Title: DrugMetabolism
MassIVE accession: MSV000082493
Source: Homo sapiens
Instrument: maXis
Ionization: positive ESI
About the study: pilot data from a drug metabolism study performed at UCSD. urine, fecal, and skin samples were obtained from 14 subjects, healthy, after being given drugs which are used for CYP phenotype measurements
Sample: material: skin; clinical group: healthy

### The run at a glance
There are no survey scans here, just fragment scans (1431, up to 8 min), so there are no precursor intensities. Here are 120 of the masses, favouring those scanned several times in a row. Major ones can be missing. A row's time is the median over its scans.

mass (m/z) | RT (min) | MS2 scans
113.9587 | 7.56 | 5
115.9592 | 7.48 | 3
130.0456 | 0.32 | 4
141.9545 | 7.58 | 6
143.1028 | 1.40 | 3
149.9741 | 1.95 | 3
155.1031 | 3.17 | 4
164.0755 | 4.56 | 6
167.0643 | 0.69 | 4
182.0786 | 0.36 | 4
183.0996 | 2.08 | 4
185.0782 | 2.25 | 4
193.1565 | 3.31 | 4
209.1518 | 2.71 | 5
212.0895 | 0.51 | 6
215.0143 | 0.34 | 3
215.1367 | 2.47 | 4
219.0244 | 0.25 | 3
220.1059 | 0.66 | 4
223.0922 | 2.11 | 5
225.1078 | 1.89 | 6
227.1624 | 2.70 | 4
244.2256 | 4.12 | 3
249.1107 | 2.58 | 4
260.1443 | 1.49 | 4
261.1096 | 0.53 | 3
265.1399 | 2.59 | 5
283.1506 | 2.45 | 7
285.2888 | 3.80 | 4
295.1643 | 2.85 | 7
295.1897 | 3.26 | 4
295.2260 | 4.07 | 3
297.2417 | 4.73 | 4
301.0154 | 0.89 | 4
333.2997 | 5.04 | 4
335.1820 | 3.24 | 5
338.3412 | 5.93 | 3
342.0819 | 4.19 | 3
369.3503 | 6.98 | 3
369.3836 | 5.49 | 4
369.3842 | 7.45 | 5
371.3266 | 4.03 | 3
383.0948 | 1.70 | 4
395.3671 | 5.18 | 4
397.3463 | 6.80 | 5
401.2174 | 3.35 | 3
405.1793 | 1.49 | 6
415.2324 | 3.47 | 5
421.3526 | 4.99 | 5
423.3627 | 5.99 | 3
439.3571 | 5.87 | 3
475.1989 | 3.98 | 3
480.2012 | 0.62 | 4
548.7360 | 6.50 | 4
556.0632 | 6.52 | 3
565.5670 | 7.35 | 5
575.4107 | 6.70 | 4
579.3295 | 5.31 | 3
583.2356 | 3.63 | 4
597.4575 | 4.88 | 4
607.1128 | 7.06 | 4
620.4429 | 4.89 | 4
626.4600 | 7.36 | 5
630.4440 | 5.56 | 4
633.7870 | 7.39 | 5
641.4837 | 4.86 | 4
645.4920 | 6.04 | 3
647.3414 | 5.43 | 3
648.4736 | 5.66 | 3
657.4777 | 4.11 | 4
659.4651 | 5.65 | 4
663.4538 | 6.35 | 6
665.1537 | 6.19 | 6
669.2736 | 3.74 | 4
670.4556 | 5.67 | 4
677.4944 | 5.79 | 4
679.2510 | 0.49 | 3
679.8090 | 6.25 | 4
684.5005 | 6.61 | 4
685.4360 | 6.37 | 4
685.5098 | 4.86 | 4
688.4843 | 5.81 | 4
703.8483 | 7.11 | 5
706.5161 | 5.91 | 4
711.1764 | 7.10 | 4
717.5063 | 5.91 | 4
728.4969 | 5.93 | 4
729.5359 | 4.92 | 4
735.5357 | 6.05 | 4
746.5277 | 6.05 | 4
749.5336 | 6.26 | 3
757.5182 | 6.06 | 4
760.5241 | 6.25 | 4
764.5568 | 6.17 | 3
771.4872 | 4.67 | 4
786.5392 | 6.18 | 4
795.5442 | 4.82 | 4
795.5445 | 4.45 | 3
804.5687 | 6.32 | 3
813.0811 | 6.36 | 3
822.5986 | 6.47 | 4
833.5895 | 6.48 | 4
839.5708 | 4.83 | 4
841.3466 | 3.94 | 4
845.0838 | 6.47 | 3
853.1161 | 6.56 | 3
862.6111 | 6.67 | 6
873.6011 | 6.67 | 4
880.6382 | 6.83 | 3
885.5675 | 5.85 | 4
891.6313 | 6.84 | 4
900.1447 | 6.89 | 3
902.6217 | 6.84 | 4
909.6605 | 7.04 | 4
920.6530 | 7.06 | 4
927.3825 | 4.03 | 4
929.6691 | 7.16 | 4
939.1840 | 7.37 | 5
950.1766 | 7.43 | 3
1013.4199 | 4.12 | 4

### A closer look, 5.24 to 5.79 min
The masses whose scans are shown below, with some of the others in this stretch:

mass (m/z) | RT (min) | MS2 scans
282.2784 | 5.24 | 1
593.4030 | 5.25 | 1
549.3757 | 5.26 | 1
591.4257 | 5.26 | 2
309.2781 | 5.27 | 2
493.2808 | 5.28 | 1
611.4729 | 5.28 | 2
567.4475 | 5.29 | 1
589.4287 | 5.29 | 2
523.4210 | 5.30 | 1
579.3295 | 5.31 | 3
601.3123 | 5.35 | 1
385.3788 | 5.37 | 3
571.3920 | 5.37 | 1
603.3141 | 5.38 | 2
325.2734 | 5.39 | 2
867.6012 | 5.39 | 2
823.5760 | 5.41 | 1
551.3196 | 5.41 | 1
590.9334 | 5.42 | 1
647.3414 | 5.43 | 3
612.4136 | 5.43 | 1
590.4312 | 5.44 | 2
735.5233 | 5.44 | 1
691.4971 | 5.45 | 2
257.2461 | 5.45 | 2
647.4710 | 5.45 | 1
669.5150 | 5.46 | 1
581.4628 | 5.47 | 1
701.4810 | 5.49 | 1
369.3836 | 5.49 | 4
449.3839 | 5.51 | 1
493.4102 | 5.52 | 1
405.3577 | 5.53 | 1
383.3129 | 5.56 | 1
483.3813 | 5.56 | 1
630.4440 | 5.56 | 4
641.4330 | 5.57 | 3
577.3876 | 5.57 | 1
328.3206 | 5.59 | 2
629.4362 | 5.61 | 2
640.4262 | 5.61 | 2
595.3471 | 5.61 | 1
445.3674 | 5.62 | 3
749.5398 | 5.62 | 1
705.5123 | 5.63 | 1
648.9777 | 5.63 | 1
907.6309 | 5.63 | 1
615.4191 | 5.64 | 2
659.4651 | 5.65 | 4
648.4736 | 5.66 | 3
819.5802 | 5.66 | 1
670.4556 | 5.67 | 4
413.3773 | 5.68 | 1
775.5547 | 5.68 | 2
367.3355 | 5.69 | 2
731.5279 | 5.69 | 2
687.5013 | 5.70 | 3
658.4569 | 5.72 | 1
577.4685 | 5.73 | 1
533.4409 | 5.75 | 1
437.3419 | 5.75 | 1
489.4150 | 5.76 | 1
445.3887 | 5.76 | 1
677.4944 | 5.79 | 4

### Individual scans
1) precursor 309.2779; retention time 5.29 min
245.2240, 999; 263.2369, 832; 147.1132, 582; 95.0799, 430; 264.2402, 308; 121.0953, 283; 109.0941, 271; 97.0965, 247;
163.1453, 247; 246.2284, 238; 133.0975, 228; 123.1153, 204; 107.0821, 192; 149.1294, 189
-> Tentatively the lipid FA 18:2 ethyl ester (C20H36O2, [M+H]+). Much of the strong signal is not assigned to this ion.

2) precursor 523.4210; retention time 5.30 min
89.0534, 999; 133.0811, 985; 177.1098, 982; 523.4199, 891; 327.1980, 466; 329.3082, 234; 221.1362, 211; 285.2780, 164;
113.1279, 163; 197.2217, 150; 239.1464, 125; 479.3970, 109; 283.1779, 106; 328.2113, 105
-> Tentative composition C28H59O8+. A better scan would help confirm this.

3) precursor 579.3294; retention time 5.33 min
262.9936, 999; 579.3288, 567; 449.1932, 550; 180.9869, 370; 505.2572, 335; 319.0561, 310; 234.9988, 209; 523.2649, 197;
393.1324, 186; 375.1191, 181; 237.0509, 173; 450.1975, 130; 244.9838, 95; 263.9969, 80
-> Tentative composition C28H52O10P+.
Peaks:
m/z 579.3288 C28H52O10P+ precursor
m/z 523.2649 C24H44O10P+ (C4H8 lost)
m/z 505.2572 C24H42O9P+ (C4H10O lost)
m/z 449.1932 C20H34O9P+
m/z 393.1324 C16H26O9P+
m/z 244.9838 C8H6O7P+
m/z 237.0509 C8H14O6P+
m/z 234.9988 C7H8O7P+
m/z 180.9869 C4H6O6P+

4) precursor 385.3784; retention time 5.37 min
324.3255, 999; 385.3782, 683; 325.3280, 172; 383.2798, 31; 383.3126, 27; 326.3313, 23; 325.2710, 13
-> C23H49N2O2+; most likely C23H48N2O2 as [M+H]+. No structure assigned. A better scan would help confirm this.
Candidates for C23H48N2O2 [M+H]+, with the chance of each:
N,N-dimethyl-3-(octadecanoylamino)propan-1-amine oxide, CCCCCCCCCCCCCCCCCC(=O)NCCC[N+](C)(C)[O-], p=0.31
not listed, p=0.69
Peaks:
m/z 385.3782 C23H49N2O2+ precursor
m/z 324.3255 C21H42NO+ (C2H7NO lost)

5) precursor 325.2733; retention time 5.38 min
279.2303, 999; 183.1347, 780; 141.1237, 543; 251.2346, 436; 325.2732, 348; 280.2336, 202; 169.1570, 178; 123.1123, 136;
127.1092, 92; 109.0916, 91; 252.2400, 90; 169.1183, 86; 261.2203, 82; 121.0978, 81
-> Tentatively the lipid FA 18:2;O ethyl ester (C20H36O3, [M+H]+).

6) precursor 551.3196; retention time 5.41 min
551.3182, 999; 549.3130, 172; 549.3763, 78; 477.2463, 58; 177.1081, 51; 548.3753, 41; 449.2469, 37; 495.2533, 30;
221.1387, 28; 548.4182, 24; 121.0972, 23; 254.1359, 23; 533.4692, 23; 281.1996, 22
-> Neutral losses: C4H8 to 495.2533.

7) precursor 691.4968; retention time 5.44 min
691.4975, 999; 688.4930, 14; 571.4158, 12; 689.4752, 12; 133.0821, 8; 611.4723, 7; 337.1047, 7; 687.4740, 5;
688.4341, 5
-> Tentative composition C35H72NaO11+. Another ion of the same compound would help confirm this.

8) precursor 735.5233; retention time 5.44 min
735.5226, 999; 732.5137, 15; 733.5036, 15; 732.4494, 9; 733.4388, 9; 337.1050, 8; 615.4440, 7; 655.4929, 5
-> Tentative composition C37H76NaO12+. Another ion of the same compound would help confirm this.

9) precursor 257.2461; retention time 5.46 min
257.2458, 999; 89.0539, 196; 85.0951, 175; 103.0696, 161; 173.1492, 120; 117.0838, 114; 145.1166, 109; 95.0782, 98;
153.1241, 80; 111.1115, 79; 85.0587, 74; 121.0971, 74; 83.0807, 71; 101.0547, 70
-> Ion formula C16H33O2+; adduct and structure open. A better scan would help confirm this.

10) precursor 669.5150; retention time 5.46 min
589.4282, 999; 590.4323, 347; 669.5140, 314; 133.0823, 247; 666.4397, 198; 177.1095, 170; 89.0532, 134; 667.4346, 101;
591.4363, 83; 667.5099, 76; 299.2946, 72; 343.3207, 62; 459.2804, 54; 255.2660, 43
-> C35H73O11+; most likely C35H72O11 as [M+H]+. No structure assigned.
Candidates for C35H72O11 [M+H]+, with the chance of each:
CCCCCCCCCCCCCCCOCCOCCOCCOCCOCCOCCOCCOCCOCCOCCO, p=0.49
not listed, p=0.51
Peaks:
m/z 669.5140 C35H73O11+ precursor
m/z 589.4282 C32H61O9+
m/z 459.2804 C20H43O11+
m/z 343.3207 C21H43O3+
m/z 299.2946 C19H39O2+
m/z 255.2660 C17H35O+
m/z 177.1095 C8H17O4+

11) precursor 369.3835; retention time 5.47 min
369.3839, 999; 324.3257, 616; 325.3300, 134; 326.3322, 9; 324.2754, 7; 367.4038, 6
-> [M+H]+ of C23H48N2O; a weak lead is Stearamidopropyl dimethylamine, CCCCCCCCCCCCCCCCCC(=O)NCCCN(C)C or something close to it. Class: Fatty Acyls.
Candidates for C23H48N2O [M+H]+, with the chance of each:
Stearamidopropyl dimethylamine, CCCCCCCCCCCCCCCCCC(=O)NCCCN(C)C, p=0.48
not listed, p=0.52
Peaks:
m/z 369.3839 C23H49N2O+ precursor
m/z 324.3257 C21H42NO+ (C2H7N lost)

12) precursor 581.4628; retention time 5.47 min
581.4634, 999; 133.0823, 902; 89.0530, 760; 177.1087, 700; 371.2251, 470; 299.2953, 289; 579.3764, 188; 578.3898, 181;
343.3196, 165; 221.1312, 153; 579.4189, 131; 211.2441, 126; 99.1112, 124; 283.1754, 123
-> Tentative composition C31H65O9+. Much of the strong signal is not assigned to this ion.

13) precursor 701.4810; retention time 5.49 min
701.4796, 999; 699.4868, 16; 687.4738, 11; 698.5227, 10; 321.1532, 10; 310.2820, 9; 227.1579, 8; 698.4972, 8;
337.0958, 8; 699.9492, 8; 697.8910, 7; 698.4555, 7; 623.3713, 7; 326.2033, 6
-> Tentative composition C36H70NaO11+. A better scan would help confirm this.

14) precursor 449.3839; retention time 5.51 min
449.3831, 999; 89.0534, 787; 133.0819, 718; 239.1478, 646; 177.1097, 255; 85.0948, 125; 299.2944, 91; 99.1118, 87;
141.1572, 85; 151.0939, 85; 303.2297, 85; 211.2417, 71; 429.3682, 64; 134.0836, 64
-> Tentative composition C25H53O6+. A better scan would help confirm this.

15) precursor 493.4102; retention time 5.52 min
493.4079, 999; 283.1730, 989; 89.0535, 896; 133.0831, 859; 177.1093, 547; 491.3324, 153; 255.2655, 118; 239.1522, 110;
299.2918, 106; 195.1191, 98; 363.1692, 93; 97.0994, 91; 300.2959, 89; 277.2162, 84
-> Tentative composition C27H57O7+. Much of the strong signal is not assigned to this ion.

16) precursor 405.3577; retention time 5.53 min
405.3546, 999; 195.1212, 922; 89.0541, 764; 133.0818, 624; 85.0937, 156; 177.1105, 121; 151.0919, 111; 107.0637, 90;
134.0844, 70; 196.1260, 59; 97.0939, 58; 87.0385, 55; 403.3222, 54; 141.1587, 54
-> C23H49O5+; most likely C23H48O5 as [M+H]+. No structure assigned.

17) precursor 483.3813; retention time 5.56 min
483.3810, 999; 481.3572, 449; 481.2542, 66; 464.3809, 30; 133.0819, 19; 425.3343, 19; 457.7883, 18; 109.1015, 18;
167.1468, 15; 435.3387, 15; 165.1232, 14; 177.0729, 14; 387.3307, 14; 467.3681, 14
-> Tentative composition C30H52NaO3+. A better scan would help confirm this.

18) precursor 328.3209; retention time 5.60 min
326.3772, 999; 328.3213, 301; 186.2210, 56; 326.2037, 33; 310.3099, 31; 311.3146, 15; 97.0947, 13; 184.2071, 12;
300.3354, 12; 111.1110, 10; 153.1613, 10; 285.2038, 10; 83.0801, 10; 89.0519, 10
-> Tentative composition C20H42NO2+. Much of the strong signal is not assigned to this ion.

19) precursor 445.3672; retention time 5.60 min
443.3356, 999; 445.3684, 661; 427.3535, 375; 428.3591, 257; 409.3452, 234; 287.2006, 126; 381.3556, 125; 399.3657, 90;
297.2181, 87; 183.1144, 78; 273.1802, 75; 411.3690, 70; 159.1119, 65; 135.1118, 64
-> Tentative composition C29H49O3+.

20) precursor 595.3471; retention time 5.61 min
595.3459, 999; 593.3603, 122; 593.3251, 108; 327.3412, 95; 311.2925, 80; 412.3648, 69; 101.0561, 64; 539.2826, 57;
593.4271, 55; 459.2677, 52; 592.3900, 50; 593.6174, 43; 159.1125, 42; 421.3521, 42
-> Tentative composition C30H52NaO10+. Another ion of the same compound would help confirm this.

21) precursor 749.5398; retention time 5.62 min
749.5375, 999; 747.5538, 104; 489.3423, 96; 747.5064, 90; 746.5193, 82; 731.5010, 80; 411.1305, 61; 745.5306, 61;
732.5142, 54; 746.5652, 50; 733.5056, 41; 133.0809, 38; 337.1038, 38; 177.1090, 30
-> Ion formula C38H78NaO12+; adduct and structure open. Another ion of the same compound would help confirm this.

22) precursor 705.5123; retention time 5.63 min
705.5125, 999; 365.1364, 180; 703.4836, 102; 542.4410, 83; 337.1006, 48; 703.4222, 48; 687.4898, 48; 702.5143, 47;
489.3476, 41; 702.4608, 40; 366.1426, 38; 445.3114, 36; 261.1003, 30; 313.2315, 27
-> Tentative composition C36H74NaO11+. Another ion of the same compound would help confirm this.

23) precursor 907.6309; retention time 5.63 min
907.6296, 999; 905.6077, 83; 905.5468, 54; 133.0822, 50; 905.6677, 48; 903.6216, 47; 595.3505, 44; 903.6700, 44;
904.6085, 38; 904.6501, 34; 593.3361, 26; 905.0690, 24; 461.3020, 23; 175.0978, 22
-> Tentative composition C46H92NaO15+. Another ion of the same compound would help confirm this.

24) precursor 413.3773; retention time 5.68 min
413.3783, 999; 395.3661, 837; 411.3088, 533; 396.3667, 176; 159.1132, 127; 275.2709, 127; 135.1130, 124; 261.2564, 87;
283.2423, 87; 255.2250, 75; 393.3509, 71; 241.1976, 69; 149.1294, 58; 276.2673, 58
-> Tentative composition C29H49O+.
Candidates for C29H48O [M+H]+, with the chance of each:
4,4-dimethyl-8,14-cholestadien-3beta-ol, CC(C)CCCC(C)C1CC=C2C3=C(CCC21C)C1(C)CCC(O)C(C)(C)C1CC3, p=0.14
CC(C)CCCC(C)C1CCC2C3=CC=C4CCC(O)CCC4(C)C(CCC21C)C3, p=0.06
not listed, p=0.80
Peaks:
m/z 413.3783 C29H49O+ precursor
m/z 395.3661 C29H47+ (H2O lost)
m/z 283.2423 C21H31+
m/z 275.2709 C20H35+
m/z 261.2564 C19H33+

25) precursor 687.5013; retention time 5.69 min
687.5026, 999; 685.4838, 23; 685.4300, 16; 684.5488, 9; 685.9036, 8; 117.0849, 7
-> Tentative composition C36H72NaO10+.

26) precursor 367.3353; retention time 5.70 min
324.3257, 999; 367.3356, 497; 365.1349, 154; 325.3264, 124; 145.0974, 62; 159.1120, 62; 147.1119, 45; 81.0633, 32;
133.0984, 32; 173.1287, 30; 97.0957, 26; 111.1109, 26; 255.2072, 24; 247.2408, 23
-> Tentative composition C27H43+. A better scan would help confirm this. Much of the strong signal is not assigned to this ion.

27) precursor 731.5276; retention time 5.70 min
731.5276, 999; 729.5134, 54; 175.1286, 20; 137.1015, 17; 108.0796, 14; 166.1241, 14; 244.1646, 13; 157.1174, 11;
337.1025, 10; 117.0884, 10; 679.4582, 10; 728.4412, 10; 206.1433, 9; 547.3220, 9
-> Tentative composition C38H76NaO11+. Another ion of the same compound would help confirm this.

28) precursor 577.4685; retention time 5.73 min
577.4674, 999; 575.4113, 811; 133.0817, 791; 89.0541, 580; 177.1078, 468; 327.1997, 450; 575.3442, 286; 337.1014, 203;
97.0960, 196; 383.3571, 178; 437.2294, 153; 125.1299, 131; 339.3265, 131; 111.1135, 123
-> Tentative composition C32H65O8+. Much of the strong signal is not assigned to this ion.

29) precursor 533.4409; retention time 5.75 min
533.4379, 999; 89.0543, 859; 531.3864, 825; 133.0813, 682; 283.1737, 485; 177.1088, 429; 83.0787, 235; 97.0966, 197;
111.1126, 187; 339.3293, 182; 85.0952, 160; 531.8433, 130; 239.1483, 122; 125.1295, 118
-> Tentative composition C30H61O7+. Much of the strong signal is not assigned to this ion.

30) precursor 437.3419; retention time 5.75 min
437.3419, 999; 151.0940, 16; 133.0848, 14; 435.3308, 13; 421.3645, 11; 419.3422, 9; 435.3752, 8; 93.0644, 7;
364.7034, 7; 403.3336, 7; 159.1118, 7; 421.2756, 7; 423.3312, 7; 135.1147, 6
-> Tentative composition C30H45O2+. A better scan would help confirm this.

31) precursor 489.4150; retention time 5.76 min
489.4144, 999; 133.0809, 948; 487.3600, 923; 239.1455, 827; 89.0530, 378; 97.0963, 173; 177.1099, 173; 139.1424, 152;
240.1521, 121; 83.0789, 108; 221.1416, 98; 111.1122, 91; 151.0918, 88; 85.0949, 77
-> Tentative composition C28H57O6+. Much of the strong signal is not assigned to this ion.

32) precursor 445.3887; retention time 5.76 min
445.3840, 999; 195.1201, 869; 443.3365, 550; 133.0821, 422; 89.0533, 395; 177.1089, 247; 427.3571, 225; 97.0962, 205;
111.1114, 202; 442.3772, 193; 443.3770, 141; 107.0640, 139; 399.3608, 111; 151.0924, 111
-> [M+H]+ of C26H52O5; a weak lead is 2-[2-[2-(2-octadec-9-enoxyethoxy)ethoxy]ethoxy]ethanol, CCCCCCCCC=CCCCCCCCCOCCOCCOCCOCCO or something close to it. Much of the strong signal is not assigned to this ion.

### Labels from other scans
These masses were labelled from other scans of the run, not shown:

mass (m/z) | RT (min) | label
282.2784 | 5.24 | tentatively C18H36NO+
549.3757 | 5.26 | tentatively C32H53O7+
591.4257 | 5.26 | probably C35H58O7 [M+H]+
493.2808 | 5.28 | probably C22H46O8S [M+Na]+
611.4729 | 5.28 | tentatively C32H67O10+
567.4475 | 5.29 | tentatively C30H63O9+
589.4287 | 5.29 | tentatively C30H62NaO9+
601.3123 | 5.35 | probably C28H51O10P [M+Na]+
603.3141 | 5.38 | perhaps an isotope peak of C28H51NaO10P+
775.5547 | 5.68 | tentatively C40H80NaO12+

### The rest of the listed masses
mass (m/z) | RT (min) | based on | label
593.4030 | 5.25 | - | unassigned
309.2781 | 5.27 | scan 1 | tentatively FA 18:2 ethyl ester, C20H36O2 [M+H]+ (the spectrum may be mixed)
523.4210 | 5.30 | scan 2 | tentatively C28H59O8+
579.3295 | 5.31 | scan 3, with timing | probably [M+H]+ of the molecule that gives 601.3123 (C28H51O10P)
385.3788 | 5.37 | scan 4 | probably C23H48N2O2 [M+H]+
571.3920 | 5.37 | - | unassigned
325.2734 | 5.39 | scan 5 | tentatively FA 18:2;O ethyl ester, C20H36O3 [M+H]+
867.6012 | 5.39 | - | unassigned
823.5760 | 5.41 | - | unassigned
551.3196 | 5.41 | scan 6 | unassigned
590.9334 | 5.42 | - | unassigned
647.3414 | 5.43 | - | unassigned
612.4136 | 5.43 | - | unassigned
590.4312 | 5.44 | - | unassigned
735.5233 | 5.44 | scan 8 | tentatively C37H76NaO12+
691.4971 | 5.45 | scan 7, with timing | probably [M+Na]+ of the molecule that gives 669.5150 (C35H72O11)
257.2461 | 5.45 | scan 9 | probably C16H33O2+
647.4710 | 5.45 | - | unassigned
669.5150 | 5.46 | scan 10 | probably C35H72O11 [M+H]+
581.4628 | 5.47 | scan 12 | tentatively C31H65O9+ (the spectrum may be mixed)
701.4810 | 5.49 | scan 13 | tentatively C36H70NaO11+
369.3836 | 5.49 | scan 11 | tentatively Stearamidopropyl dimethylamine or an isomer, C23H48N2O [M+H]+, usually a lab contaminant
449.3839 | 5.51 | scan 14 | tentatively C25H53O6+
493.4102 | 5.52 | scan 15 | tentatively C27H57O7+ (the spectrum may be mixed)
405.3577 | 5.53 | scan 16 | probably C23H48O5 [M+H]+
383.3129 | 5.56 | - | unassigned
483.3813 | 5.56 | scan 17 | tentatively C30H52NaO3+
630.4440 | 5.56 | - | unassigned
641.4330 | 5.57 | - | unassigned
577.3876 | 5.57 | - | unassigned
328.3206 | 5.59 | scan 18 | tentatively C20H42NO2+ (the spectrum may be mixed)
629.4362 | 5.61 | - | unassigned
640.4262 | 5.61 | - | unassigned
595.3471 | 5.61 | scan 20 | tentatively C30H52NaO10+
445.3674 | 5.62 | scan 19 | tentatively C29H49O3+
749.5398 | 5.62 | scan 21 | probably C38H78NaO12+
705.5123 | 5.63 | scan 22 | tentatively C36H74NaO11+
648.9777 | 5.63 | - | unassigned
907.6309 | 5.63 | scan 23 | tentatively C46H92NaO15+
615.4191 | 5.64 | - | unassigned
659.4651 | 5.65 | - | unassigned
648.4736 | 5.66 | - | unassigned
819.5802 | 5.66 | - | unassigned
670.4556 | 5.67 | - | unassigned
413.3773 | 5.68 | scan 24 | tentatively C29H49O+
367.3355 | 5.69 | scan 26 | tentatively C27H43+ (the spectrum may be mixed)
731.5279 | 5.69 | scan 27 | tentatively C38H76NaO11+
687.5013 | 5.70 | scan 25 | tentatively C36H72NaO10+
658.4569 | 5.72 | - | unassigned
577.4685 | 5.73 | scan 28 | tentatively C32H65O8+ (the spectrum may be mixed)
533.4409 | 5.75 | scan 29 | tentatively C30H61O7+ (the spectrum may be mixed)
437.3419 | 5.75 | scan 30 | tentatively C30H45O2+
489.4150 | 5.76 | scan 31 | tentatively C28H57O6+ (the spectrum may be mixed)
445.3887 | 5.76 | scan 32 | tentatively 2-[2-[2-(2-octadec-9-enoxyethoxy)ethoxy]ethoxy]ethanol or an isomer, C26H52O5 [M+H]+ (the spectrum may be mixed), usually a lab contaminant
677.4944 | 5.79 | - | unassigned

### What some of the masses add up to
- At 5.35 min, 2 masses probably come from one molecule, C28H51O10P: 601.3123 [M+Na]+ and 579.3295 [M+H]+.
- At 5.46 min, 2 masses probably come from one molecule, C35H72O11: 669.5150 [M+H]+ and 691.4971 [M+Na]+.